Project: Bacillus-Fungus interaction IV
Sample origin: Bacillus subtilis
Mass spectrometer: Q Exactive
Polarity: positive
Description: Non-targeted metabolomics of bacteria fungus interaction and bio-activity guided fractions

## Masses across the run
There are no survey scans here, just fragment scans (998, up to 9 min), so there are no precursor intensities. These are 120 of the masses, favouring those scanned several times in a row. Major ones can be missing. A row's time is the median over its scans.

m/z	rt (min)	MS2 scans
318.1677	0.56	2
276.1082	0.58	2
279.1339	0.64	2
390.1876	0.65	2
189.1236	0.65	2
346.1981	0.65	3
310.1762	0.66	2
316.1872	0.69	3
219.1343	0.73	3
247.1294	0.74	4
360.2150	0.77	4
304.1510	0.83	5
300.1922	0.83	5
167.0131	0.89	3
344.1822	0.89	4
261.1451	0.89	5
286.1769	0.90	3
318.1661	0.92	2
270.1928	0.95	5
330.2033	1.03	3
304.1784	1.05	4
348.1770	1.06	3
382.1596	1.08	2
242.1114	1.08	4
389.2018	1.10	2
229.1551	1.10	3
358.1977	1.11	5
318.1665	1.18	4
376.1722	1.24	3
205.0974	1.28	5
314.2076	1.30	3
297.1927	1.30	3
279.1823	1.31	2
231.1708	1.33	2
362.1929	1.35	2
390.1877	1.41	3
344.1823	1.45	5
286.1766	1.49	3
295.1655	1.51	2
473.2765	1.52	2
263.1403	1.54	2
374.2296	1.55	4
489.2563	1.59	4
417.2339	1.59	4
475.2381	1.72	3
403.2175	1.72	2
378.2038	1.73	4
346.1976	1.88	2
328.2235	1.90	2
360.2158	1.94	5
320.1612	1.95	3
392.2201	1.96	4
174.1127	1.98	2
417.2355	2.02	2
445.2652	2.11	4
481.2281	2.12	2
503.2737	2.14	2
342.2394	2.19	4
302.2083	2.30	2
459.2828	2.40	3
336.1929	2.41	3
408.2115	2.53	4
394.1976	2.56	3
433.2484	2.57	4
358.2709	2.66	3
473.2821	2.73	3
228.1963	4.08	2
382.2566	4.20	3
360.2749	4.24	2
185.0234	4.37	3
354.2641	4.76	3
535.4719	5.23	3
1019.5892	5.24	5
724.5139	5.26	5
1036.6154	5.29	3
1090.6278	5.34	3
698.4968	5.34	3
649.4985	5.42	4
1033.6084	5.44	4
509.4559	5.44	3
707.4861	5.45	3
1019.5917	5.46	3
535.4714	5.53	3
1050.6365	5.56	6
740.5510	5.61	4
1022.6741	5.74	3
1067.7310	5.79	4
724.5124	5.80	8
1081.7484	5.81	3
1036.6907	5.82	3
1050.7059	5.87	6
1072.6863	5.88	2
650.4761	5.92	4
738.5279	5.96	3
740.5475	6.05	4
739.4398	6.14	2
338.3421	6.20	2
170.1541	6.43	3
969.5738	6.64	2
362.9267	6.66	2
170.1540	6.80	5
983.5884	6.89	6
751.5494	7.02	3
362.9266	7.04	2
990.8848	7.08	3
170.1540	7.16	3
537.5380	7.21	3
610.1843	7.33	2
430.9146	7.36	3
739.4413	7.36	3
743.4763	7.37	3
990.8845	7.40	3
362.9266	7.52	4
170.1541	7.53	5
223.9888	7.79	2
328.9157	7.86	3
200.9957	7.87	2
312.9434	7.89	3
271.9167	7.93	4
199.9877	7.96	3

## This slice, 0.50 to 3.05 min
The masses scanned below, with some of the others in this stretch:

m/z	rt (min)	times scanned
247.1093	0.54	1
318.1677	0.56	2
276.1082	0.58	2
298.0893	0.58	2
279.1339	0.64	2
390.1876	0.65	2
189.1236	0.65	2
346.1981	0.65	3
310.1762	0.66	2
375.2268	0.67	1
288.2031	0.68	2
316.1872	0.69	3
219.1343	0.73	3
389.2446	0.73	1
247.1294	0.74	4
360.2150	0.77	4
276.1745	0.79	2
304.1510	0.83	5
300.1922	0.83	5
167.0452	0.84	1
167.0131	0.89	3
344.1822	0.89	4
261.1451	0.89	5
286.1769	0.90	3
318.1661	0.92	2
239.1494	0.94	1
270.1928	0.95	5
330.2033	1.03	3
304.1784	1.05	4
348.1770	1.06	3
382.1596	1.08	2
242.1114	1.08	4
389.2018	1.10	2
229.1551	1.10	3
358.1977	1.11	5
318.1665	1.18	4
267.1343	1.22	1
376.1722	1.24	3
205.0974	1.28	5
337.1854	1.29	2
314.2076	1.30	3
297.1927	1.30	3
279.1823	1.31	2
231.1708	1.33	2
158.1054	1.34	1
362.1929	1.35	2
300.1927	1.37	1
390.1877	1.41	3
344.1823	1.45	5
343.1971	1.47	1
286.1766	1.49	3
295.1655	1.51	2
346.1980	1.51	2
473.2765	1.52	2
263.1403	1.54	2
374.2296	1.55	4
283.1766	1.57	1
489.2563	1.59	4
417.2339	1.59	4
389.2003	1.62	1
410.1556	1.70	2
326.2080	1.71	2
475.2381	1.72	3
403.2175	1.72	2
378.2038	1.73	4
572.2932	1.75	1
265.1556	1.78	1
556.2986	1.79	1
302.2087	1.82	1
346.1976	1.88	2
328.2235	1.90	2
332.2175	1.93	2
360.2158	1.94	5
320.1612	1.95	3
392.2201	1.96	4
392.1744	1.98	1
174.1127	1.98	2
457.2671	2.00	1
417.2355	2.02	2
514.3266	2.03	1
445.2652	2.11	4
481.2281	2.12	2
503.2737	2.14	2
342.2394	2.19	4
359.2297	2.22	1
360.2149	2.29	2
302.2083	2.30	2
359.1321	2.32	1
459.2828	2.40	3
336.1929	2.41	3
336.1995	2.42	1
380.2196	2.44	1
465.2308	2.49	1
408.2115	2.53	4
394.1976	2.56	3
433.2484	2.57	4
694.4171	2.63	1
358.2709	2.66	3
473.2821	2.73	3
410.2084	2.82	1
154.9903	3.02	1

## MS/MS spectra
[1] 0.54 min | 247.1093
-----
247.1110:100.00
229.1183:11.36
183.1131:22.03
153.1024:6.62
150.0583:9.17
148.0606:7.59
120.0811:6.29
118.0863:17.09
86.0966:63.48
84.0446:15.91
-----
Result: C10H19N2O3S+; most likely C10H18N2O3S as [M+H]+. No structure assigned. Class: Carboxylic acids and derivatives.
Peaks:
- 84.0446 = C4H6NO+
- 86.0966 = C5H12N+
- 118.0863 = C5H12NO2+
- 120.0811 = C8H10N+
- 150.0583 = C5H12NO2S+
- 153.1024 = C8H13N2O+
- 183.1131 = C9H15N2O2+
- 247.1110 = C10H19N2O3S+ (precursor)

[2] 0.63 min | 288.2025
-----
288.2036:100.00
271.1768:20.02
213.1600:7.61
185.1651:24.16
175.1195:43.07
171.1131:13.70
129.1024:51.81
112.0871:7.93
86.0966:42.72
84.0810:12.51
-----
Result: C12H26N5O3+; most likely C12H25N5O3 as [M+H]+. No structure assigned. Class: Carboxylic acids and derivatives.
Peaks:
- 84.0810 = C5H10N+
- 86.0966 = C5H12N+
- 112.0871 = C5H10N3+
- 129.1024 = C6H13N2O+
- 171.1131 = C8H15N2O2+
- 175.1195 = C6H15N4O2+
- 185.1651 = C10H21N2O+
- 213.1600 = C11H21N2O2+
- 271.1768 = C12H23N4O3+
- 288.2036 = C12H26N5O3+ (precursor)
Candidates for C12H25N5O3 [M+H]+, with the chance of each:
- LR dipeptide, CC(C)CC(N)C(=O)NC(CCCN=C(N)N)C(=O)O: 24%
- isoleucylarginine, CCC(C)C(N)C(=O)NC(CCCN=C(N)N)C(=O)O: 13%
- something else: 63%

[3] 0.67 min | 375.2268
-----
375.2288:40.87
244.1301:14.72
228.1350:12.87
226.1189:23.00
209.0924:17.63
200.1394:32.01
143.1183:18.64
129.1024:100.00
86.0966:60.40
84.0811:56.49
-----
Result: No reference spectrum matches. Candidate ion formulas, none certain: C21H31N2O4+, score 0.28. By mass alone: 143.1183 C7H15N2O+, 129.1024 C6H13N2O+, 86.0966 C5H12N+, 84.0811 C5H10N+. Often a marker: 86.0966 (leucine or isoleucine immonium), 84.0811 (lysine or pipecolate immonium); isomers are possible.

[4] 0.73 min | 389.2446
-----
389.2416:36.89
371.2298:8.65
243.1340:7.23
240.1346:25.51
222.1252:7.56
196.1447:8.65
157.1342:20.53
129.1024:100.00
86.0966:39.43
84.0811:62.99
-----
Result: Best ion formula, uncertain: C22H33N2O4+. A better scan would help confirm this.
Peaks:
- 84.0811 = C5H10N+
- 86.0966 = C5H12N+
- 129.1024 = C6H13N2O+
- 157.1342 = C8H17N2O+
- 243.1340 = C11H19N2O4+
- 389.2416 = C22H33N2O4+ (precursor)

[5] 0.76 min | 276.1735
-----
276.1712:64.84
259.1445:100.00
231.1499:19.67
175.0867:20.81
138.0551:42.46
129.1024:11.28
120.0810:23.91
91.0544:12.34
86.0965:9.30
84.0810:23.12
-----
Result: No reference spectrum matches. Formula: undetermined. By mass alone: 129.1024 C6H13N2O+, 120.0810 C8H10N+, 91.0544 C7H7+, 86.0965 C5H12N+, 84.0810 C5H10N+. Often a marker: 120.0810 (phenylalanine immonium), 84.0810 (lysine or pipecolate immonium); isomers are possible.

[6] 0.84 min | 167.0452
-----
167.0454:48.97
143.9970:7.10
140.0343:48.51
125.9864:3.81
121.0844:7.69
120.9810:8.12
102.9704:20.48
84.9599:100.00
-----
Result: C7H7N2O3+; most likely C7H6N2O3 as [M+H]+. No structure assigned. Much of the strong signal is not assigned to this ion.

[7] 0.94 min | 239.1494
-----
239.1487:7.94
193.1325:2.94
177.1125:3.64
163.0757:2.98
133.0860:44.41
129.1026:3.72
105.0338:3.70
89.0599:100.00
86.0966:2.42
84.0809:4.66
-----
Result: Likely pentaethylene glycol, OCCOCCOCCOCCOCCO (C10H22O6, [M+H]+). Class: Organooxygen compounds.
Peaks:
- 89.0599 = C4H9O2+ (piece *CCOCCO)
- 133.0860 = C6H13O3+ (piece *CCOCCOCCO)
- 239.1487 = C10H23O6+ (precursor)
Candidates for C10H22O6 [M+H]+, with the chance of each:
- pentaethylene glycol, OCCOCCOCCOCCOCCO: 83%
- something else: 17%

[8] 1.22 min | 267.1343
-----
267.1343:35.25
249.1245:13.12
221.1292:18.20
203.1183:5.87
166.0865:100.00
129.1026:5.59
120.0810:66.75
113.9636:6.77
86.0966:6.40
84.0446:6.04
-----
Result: [M+H]+ of C13H18N2O4; probably H-Thr-Phe-OH, CC(O)C(N)C(=O)NC(Cc1ccccc1)C(=O)O or a near isomer. Class: Carboxylic acids and derivatives.
Peaks:
- 84.0446 = C4H6NO+
- 86.0966 = C5H12N+
- 120.0810 = C8H10N+
- 129.1026 = C6H13N2O+
- 166.0865 = C9H12NO2+
- 203.1183 = C12H15N2O+
- 221.1292 = C12H17N2O2+
- 249.1245 = C13H17N2O3+
- 267.1343 = C13H19N2O4+ (precursor)

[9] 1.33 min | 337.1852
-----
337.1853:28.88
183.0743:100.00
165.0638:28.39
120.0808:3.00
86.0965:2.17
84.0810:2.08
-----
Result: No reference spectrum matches. Candidate ion formulas, none certain: C14H26N4NaO4+, score 0.12.

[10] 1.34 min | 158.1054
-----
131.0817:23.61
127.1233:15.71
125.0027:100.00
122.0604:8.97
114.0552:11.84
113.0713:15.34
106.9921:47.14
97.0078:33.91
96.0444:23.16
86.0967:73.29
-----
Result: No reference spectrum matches. Formula: undetermined. By mass alone: 131.0817 C5H11N2O2+, 114.0552 C5H8NO2+, 113.0713 C5H9N2O+, 86.0967 C5H12N+. Often a marker: 86.0967 (leucine or isoleucine immonium); isomers are possible.

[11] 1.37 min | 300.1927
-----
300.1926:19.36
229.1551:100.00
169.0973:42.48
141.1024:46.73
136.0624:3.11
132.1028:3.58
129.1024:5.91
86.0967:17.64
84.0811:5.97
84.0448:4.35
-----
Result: [M+H]+ of C14H25N3O4; a weak lead is Ala-Pro-Ile, CCC(C)C(NC(=O)C1CCCN1C(=O)C(C)N)C(=O)O or something close to it.
Peaks:
- 84.0448 = C4H6NO+
- 84.0811 = C5H10N+
- 86.0967 = C5H12N+
- 129.1024 = C6H13N2O+
- 141.1024 = C7H13N2O+
- 169.0973 = C8H13N2O2+
- 229.1551 = C11H21N2O3+
- 300.1926 = C14H26N3O4+ (precursor)
Candidates for C14H25N3O4 [M+H]+, with the chance of each:
- Ala-Pro-Ile, CCC(C)C(NC(=O)C1CCCN1C(=O)C(C)N)C(=O)O: 39%
- Ala-Pro-Leu, CC(C)CC(NC(=O)C1CCCN1C(=O)C(C)N)C(=O)O: 18%
- something else: 43%

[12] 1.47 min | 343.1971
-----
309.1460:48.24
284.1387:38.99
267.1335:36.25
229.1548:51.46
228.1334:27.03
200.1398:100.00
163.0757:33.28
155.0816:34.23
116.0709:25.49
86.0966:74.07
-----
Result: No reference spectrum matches. Candidate ion formulas, none certain: C15H27N4O5+, score 0.50. If right, neutral C15H26N4O5, [M+H]+. If C15H27N4O5+: fragments: 267.1335 C13H19N2O4+, 229.1548 C11H21N2O3+, 200.1398 C9H18N3O2+, 163.0757 C10H11O2+, 155.0816 C7H11N2O2+, 116.0709 C5H10NO2+, 86.0966 C5H12N+.

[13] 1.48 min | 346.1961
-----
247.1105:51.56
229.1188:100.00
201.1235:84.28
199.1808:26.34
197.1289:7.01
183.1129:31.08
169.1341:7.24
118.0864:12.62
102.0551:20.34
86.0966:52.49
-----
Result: C15H28N3O6+; most likely C15H27N3O6 as [M+H]+. No structure assigned. A better scan would help confirm this.
Peaks:
- 86.0966 = C5H12N+
- 102.0551 = C4H8NO2+
- 118.0864 = C5H12NO2+
- 169.1341 = C9H17N2O+
- 183.1129 = C9H15N2O2+
- 197.1289 = C10H17N2O2+
- 199.1808 = C11H23N2O+
- 201.1235 = C9H17N2O3+
- 229.1188 = C10H17N2O4+
Candidates for C15H27N3O6 [M+H]+, with the chance of each:
- Glu-Val-Val, CC(C)C(NC(=O)C(NC(=O)C(N)CCC(=O)O)C(C)C)C(=O)O: 33%
- Val-Glu-Val, CC(C)C(N)C(=O)NC(CCC(=O)O)C(=O)NC(C(=O)O)C(C)C: 3%
- something else: 64%

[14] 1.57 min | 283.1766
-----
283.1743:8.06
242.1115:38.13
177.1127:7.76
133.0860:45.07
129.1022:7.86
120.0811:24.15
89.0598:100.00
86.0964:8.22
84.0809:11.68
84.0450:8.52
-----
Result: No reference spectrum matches. Formula: undetermined. By mass alone: 133.0860 C6H13O3+, 129.1022 C6H13N2O+, 120.0811 C8H10N+, 89.0598 C4H9O2+, 86.0964 C5H12N+, 84.0809 C5H10N+, 84.0450 C4H6NO+. Often a marker: 133.0860 (polyethylene glycol unit), 120.0811 (phenylalanine immonium), 89.0598 (polyethylene glycol unit); isomers are possible.

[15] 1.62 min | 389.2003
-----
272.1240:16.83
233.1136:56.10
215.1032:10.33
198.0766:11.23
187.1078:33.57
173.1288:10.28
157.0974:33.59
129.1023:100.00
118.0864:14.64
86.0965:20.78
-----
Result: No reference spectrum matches. Formula: undetermined. By mass alone: 173.1288 C8H17N2O2+, 157.0974 C7H13N2O2+, 129.1023 C6H13N2O+, 118.0864 C5H12NO2+, 86.0965 C5H12N+. Often a marker: 86.0965 (leucine or isoleucine immonium); isomers are possible.

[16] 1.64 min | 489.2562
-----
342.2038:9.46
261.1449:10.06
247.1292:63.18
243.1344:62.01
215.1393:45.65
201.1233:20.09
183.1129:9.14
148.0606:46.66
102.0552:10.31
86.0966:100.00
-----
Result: C21H37N4O9+; most likely C21H36N4O9 as [M+H]+. No structure assigned. Class: Polypeptides.
Peaks:
- 86.0966 = C5H12N+
- 102.0552 = C4H8NO2+
- 148.0606 = C5H10NO4+
- 183.1129 = C9H15N2O2+
- 201.1233 = C9H17N2O3+
- 215.1393 = C10H19N2O3+
- 243.1344 = C11H19N2O4+
- 247.1292 = C10H19N2O5+
- 261.1449 = C11H21N2O5+
- 342.2038 = C16H28N3O5+

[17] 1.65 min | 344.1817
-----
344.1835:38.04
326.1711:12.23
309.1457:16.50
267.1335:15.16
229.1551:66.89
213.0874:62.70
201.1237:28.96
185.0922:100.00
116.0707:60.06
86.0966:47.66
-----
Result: C15H26N3O6+; most likely C15H25N3O6 as [M+H]+. No structure assigned.
Peaks:
- 86.0966 = C5H12N+
- 116.0707 = C5H10NO2+
- 185.0922 = C8H13N2O3+
- 201.1237 = C9H17N2O3+
- 213.0874 = C9H13N2O4+
- 229.1551 = C11H21N2O3+
- 267.1335 = C13H19N2O4+
- 309.1457 = C15H21N2O5+
- 326.1711 = C15H24N3O5+
- 344.1835 = C15H26N3O6+ (precursor)

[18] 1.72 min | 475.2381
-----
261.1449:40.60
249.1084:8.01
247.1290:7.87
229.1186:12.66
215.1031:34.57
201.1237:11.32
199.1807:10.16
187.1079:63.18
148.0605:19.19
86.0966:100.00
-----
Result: C20H35N4O9+; most likely C20H34N4O9 as [M+H]+. No structure assigned. Class: Polypeptides.
Peaks:
- 86.0966 = C5H12N+
- 148.0605 = C5H10NO4+
- 187.1079 = C8H15N2O3+
- 199.1807 = C11H23N2O+
- 201.1237 = C9H17N2O3+
- 215.1031 = C9H15N2O4+
- 229.1186 = C10H17N2O4+
- 247.1290 = C10H19N2O5+
- 249.1084 = C9H17N2O6+
- 261.1449 = C11H21N2O5+

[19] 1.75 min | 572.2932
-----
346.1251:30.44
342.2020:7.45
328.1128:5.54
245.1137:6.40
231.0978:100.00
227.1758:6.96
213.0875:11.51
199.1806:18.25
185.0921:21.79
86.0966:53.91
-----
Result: C25H42N5O10+; most likely C25H41N5O10 as [M+H]+. No structure assigned. Class: Polypeptides.
Peaks:
- 86.0966 = C5H12N+
- 185.0921 = C8H13N2O3+
- 199.1806 = C11H23N2O+
- 213.0875 = C9H13N2O4+
- 227.1758 = C12H23N2O2+
- 231.0978 = C9H15N2O5+
- 245.1137 = C10H17N2O5+
- 342.2020 = C16H28N3O5+
- 346.1251 = C13H20N3O8+

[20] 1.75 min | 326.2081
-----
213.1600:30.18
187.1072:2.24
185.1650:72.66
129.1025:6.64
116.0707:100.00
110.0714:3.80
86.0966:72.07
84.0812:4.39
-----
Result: Best ion formula, uncertain: C16H28N3O4+.
Peaks:
- 84.0812 = C5H10N+
- 86.0966 = C5H12N+
- 116.0707 = C5H10NO2+
- 129.1025 = C6H13N2O+
- 185.1650 = C10H21N2O+
- 213.1600 = C11H21N2O2+

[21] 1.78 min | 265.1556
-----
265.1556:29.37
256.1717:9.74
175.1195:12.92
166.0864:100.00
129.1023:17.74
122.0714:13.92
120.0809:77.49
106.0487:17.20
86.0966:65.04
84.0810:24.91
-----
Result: C14H21N2O3+; most likely C14H20N2O3 as [M+H]+. No structure assigned. Class: Carboxylic acids and derivatives.
Peaks:
- 84.0810 = C5H10N+
- 86.0966 = C5H12N+
- 120.0809 = C8H10N+
- 129.1023 = C6H13N2O+
- 166.0864 = C9H12NO2+
- 265.1556 = C14H21N2O3+ (precursor)

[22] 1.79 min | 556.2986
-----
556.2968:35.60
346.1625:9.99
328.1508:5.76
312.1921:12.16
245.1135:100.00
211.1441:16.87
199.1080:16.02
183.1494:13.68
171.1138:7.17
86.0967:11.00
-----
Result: C25H42N5O9+; most likely C25H41N5O9 as [M+H]+. No structure assigned.
Peaks:
- 86.0967 = C5H12N+
- 171.1138 = C8H15N2O2+
- 183.1494 = C10H19N2O+
- 199.1080 = C9H15N2O3+
- 211.1441 = C11H19N2O2+
- 245.1135 = C10H17N2O5+
- 312.1921 = C15H26N3O4+
- 328.1508 = C14H22N3O6+
- 556.2968 = C25H42N5O9+ (precursor)

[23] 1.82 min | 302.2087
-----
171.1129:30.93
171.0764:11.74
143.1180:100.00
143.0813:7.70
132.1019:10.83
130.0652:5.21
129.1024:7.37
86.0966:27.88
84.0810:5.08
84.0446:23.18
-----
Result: C14H28N3O4+; most likely C14H27N3O4 as [M+H]+. No structure assigned.
Peaks:
- 84.0446 = C4H6NO+
- 84.0810 = C5H10N+
- 86.0966 = C5H12N+
- 129.1024 = C6H13N2O+
- 130.0652 = C9H8N+
- 132.1019 = C6H14NO2+
- 143.0813 = C6H11N2O2+
- 143.1180 = C7H15N2O+
- 171.0764 = C7H11N2O3+
- 171.1129 = C8H15N2O2+

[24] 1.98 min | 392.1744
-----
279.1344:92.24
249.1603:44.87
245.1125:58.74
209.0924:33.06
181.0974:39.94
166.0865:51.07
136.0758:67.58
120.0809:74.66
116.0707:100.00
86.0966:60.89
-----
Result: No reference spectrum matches. Formula: undetermined. By mass alone: 136.0758 C8H10NO+, 120.0809 C8H10N+, 116.0707 C5H10NO2+, 86.0966 C5H12N+. Often a marker: 136.0758 (tyrosine immonium), 120.0809 (phenylalanine immonium), 86.0966 (leucine or isoleucine immonium); isomers are possible.

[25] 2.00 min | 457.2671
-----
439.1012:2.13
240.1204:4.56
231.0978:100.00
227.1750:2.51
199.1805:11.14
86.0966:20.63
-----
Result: Best ion formula, uncertain: C21H37N4O7+. A better scan would help confirm this.
Peaks:
- 86.0966 = C5H12N+
- 199.1805 = C11H23N2O+
- 231.0978 = C9H15N2O5+

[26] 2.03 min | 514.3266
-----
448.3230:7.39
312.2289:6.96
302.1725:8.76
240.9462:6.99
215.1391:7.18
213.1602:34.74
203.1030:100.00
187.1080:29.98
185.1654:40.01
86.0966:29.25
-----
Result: C24H44N5O7+; most likely C24H43N5O7 as [M+H]+. No structure assigned.
Peaks:
- 86.0966 = C5H12N+
- 185.1654 = C10H21N2O+
- 187.1080 = C8H15N2O3+
- 203.1030 = C8H15N2O4+
- 213.1602 = C11H21N2O2+
- 215.1391 = C10H19N2O3+
- 312.2289 = C16H30N3O3+

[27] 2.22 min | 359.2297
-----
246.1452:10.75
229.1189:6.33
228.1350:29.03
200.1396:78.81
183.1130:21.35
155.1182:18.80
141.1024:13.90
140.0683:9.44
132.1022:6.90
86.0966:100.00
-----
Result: [M+H]+ of C16H30N4O5; a weak lead is Asn-Leu-Ile, CCC(C)C(NC(=O)C(CC(C)C)NC(=O)C(N)CC(N)=O)C(=O)O or something close to it. Class: Polypeptides.
Peaks:
- 86.0966 = C5H12N+
- 132.1022 = C6H14NO2+
- 141.1024 = C7H13N2O+
- 155.1182 = C8H15N2O+
- 183.1130 = C9H15N2O2+
- 200.1396 = C9H18N3O2+
- 228.1350 = C10H18N3O3+
- 229.1189 = C10H17N2O4+
- 246.1452 = C10H20N3O4+

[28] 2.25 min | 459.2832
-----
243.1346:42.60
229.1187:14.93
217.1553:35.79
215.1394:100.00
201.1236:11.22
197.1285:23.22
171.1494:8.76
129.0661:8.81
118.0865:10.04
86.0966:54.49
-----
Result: C21H39N4O7+; most likely C21H38N4O7 as [M+H]+. No structure assigned.
Peaks:
- 86.0966 = C5H12N+
- 118.0865 = C5H12NO2+
- 129.0661 = C5H9N2O2+
- 171.1494 = C9H19N2O+
- 197.1285 = C10H17N2O2+
- 201.1236 = C9H17N2O3+
- 215.1394 = C10H19N2O3+
- 217.1553 = C10H21N2O3+
- 229.1187 = C10H17N2O4+
- 243.1346 = C11H19N2O4+

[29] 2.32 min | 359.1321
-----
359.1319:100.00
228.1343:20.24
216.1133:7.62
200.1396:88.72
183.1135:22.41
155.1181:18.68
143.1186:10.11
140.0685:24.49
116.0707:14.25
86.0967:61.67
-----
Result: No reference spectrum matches. Formula: undetermined. By mass alone: 155.1181 C8H15N2O+, 143.1186 C7H15N2O+, 116.0707 C5H10NO2+, 86.0967 C5H12N+. Often a marker: 86.0967 (leucine or isoleucine immonium); isomers are possible.

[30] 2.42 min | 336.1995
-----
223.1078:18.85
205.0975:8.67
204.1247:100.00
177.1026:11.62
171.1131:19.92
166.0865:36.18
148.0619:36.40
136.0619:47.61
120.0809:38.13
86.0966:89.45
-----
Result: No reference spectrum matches. Formula: undetermined. By mass alone: 171.1131 C8H15N2O2+, 136.0619 C5H6N5+, 120.0809 C8H10N+, 86.0966 C5H12N+. Often a marker: 136.0619 (protonated adenine), 120.0809 (phenylalanine immonium), 86.0966 (leucine or isoleucine immonium); isomers are possible.

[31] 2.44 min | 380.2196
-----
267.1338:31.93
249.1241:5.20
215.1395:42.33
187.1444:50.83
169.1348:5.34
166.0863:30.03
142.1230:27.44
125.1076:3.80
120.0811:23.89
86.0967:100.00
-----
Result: [M+H]+ of C19H29N3O5; a weak lead is Ile-Thr-Phe, CCC(C)C(N)C(=O)NC(C(=O)NC(Cc1ccccc1)C(=O)O)C(C)O or something close to it. Class: Polypeptides.
Peaks:
- 86.0967 = C5H12N+
- 120.0811 = C8H10N+
- 142.1230 = C8H16NO+
- 166.0863 = C9H12NO2+
- 187.1444 = C9H19N2O2+
- 215.1395 = C10H19N2O3+
- 249.1241 = C13H17N2O3+
- 267.1338 = C13H19N2O4+

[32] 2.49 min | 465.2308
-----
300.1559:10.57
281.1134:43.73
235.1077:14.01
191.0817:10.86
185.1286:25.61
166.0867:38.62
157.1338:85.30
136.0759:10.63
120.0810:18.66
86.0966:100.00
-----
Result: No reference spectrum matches. Formula: undetermined. By mass alone: 157.1338 C8H17N2O+, 136.0759 C8H10NO+, 120.0810 C8H10N+, 86.0966 C5H12N+. Often a marker: 120.0810 (phenylalanine immonium), 86.0966 (leucine or isoleucine immonium); isomers are possible.

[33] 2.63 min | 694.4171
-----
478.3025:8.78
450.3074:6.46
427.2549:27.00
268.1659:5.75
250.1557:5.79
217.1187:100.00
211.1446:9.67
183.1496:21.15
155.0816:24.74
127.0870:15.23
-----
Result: Best ion formula, uncertain: C33H56N7O9+.
Peaks:
- 127.0870 = C6H11N2O+
- 155.0816 = C7H11N2O2+
- 183.1496 = C10H19N2O+
- 211.1446 = C11H19N2O2+
- 217.1187 = C9H17N2O4+
- 250.1557 = C13H20N3O2+
- 268.1659 = C13H22N3O3+
- 427.2549 = C20H35N4O6+

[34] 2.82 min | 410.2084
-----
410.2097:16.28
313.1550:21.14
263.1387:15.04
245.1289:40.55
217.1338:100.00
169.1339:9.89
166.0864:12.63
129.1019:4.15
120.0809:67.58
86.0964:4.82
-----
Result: [M+H]+ of C23H27N3O4; a weak lead is Pro-Phe-Phe, O=C(O)C(Cc1ccccc1)NC(=O)C(Cc1ccccc1)NC(=O)C1CCCN1 or something close to it. Class: Carboxylic acids and derivatives.
Peaks:
- 86.0964 = C5H12N+
- 120.0809 = C8H10N+
- 129.1019 = C6H13N2O+
- 166.0864 = C9H12NO2+
- 169.1339 = C9H17N2O+
- 217.1338 = C13H17N2O+
- 245.1289 = C14H17N2O2+
- 263.1387 = C14H19N2O3+
- 313.1550 = C18H21N2O3+
- 410.2097 = C23H28N3O4+ (precursor)

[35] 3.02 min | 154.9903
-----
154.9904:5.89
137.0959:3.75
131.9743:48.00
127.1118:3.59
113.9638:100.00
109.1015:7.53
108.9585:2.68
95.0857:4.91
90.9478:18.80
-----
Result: Reads as iron adduct ion (FeC4H7N2O+).

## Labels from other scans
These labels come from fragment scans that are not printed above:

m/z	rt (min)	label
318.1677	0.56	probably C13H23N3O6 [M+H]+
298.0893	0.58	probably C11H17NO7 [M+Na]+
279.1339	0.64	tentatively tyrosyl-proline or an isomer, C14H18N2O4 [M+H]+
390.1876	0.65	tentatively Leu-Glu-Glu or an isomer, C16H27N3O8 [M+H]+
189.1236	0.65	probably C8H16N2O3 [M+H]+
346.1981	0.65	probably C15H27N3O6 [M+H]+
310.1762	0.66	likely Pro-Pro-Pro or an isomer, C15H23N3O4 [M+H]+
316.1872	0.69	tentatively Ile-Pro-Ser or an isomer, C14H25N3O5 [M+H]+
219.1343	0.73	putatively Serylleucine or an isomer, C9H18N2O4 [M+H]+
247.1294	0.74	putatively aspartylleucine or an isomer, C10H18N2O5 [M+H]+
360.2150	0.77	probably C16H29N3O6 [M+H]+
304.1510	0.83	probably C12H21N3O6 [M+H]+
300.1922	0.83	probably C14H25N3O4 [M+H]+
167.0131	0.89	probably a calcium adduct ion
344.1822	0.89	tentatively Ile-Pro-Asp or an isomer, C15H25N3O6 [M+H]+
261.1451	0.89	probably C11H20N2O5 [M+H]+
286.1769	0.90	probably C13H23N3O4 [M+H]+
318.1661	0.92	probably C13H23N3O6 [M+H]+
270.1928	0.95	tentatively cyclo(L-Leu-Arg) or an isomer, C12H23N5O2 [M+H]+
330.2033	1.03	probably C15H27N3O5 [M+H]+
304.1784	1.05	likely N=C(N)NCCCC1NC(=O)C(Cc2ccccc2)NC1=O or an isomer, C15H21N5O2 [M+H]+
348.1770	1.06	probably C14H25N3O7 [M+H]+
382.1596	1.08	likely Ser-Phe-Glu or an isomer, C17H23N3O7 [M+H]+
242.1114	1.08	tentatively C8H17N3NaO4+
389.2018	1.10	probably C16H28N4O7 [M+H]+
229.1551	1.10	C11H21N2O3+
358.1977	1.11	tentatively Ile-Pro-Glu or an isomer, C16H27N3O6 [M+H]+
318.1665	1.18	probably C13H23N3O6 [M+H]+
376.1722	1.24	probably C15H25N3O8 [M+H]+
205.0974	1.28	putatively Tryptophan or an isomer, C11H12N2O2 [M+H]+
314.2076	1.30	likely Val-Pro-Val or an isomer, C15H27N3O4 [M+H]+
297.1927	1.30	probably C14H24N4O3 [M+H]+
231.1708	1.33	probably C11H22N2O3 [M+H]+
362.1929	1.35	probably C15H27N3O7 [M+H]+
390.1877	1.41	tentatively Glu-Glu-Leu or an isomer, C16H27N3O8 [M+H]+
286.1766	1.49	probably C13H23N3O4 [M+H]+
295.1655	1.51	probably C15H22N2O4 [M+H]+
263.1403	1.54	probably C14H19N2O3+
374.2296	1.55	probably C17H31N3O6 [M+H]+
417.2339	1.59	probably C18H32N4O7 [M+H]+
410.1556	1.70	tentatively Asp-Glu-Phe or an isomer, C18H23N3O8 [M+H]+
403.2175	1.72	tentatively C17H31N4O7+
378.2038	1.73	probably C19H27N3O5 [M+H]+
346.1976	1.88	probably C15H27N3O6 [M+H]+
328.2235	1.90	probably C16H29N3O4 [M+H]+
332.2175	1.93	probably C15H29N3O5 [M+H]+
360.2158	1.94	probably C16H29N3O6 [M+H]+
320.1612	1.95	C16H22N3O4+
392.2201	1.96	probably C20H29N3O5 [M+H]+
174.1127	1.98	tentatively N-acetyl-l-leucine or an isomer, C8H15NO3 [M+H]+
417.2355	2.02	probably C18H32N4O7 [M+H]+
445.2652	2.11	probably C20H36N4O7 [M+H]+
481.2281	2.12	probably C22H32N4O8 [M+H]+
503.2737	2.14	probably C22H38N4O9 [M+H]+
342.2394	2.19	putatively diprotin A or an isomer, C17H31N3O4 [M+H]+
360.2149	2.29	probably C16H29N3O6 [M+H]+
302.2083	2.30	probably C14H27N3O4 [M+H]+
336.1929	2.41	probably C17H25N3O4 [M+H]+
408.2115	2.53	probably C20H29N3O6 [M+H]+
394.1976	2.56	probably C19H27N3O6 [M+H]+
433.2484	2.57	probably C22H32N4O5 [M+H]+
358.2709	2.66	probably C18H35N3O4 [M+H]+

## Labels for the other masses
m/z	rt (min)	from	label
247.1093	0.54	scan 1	probably C10H18N2O3S [M+H]+
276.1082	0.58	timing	probably [M+H]+ of the molecule that gives 298.0893 (C11H17NO7)
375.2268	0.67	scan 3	not assigned
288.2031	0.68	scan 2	probably C12H25N5O3 [M+H]+
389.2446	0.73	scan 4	tentatively C22H33N2O4+
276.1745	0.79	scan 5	not assigned
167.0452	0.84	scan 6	probably C7H6N2O3 [M+H]+ (the spectrum may be mixed)
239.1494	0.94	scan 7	likely pentaethylene glycol, C10H22O6 [M+H]+, usually a lab contaminant
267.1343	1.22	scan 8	likely H-Thr-Phe-OH or an isomer, C13H18N2O4 [M+H]+
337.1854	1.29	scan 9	not assigned
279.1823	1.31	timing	probably [M+H-H2O]+ of the molecule that gives 297.1927 (C14H24N4O3)
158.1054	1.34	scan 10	not assigned
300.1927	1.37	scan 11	tentatively Ala-Pro-Ile or an isomer, C14H25N3O4 [M+H]+
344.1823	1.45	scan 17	probably C15H25N3O6 [M+H]+
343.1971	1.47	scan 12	not assigned
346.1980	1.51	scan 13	probably C15H27N3O6 [M+H]+
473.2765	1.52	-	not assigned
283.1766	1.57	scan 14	not assigned
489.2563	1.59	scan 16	probably C21H36N4O9 [M+H]+
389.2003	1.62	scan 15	not assigned
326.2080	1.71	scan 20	tentatively C16H28N3O4+
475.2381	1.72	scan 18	probably C20H34N4O9 [M+H]+
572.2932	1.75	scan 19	probably C25H41N5O10 [M+H]+
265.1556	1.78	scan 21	probably C14H20N2O3 [M+H]+
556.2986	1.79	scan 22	probably C25H41N5O9 [M+H]+
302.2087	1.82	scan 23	probably C14H27N3O4 [M+H]+
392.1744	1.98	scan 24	not assigned
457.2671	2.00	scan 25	tentatively C21H37N4O7+
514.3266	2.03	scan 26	probably C24H43N5O7 [M+H]+
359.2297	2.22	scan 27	tentatively Asn-Leu-Ile or an isomer, C16H30N4O5 [M+H]+
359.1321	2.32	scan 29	not assigned
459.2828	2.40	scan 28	probably C21H38N4O7 [M+H]+
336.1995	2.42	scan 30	not assigned
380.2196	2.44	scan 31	tentatively Ile-Thr-Phe or an isomer, C19H29N3O5 [M+H]+
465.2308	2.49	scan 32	not assigned
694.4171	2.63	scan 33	tentatively C33H56N7O9+
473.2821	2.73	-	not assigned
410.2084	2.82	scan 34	tentatively Pro-Phe-Phe or an isomer, C23H27N3O4 [M+H]+
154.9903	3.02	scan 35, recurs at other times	probably an iron adduct ion (perhaps background, or a peak's tail)

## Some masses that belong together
- At 0.58 min, 2 masses probably come from one molecule, C11H17NO7: 298.0893 [M+Na]+ and 276.1082 [M+H]+.
- At 1.30 min, 2 masses probably come from one molecule, C14H24N4O3: 297.1927 [M+H]+ and 279.1823 [M+H-H2O]+.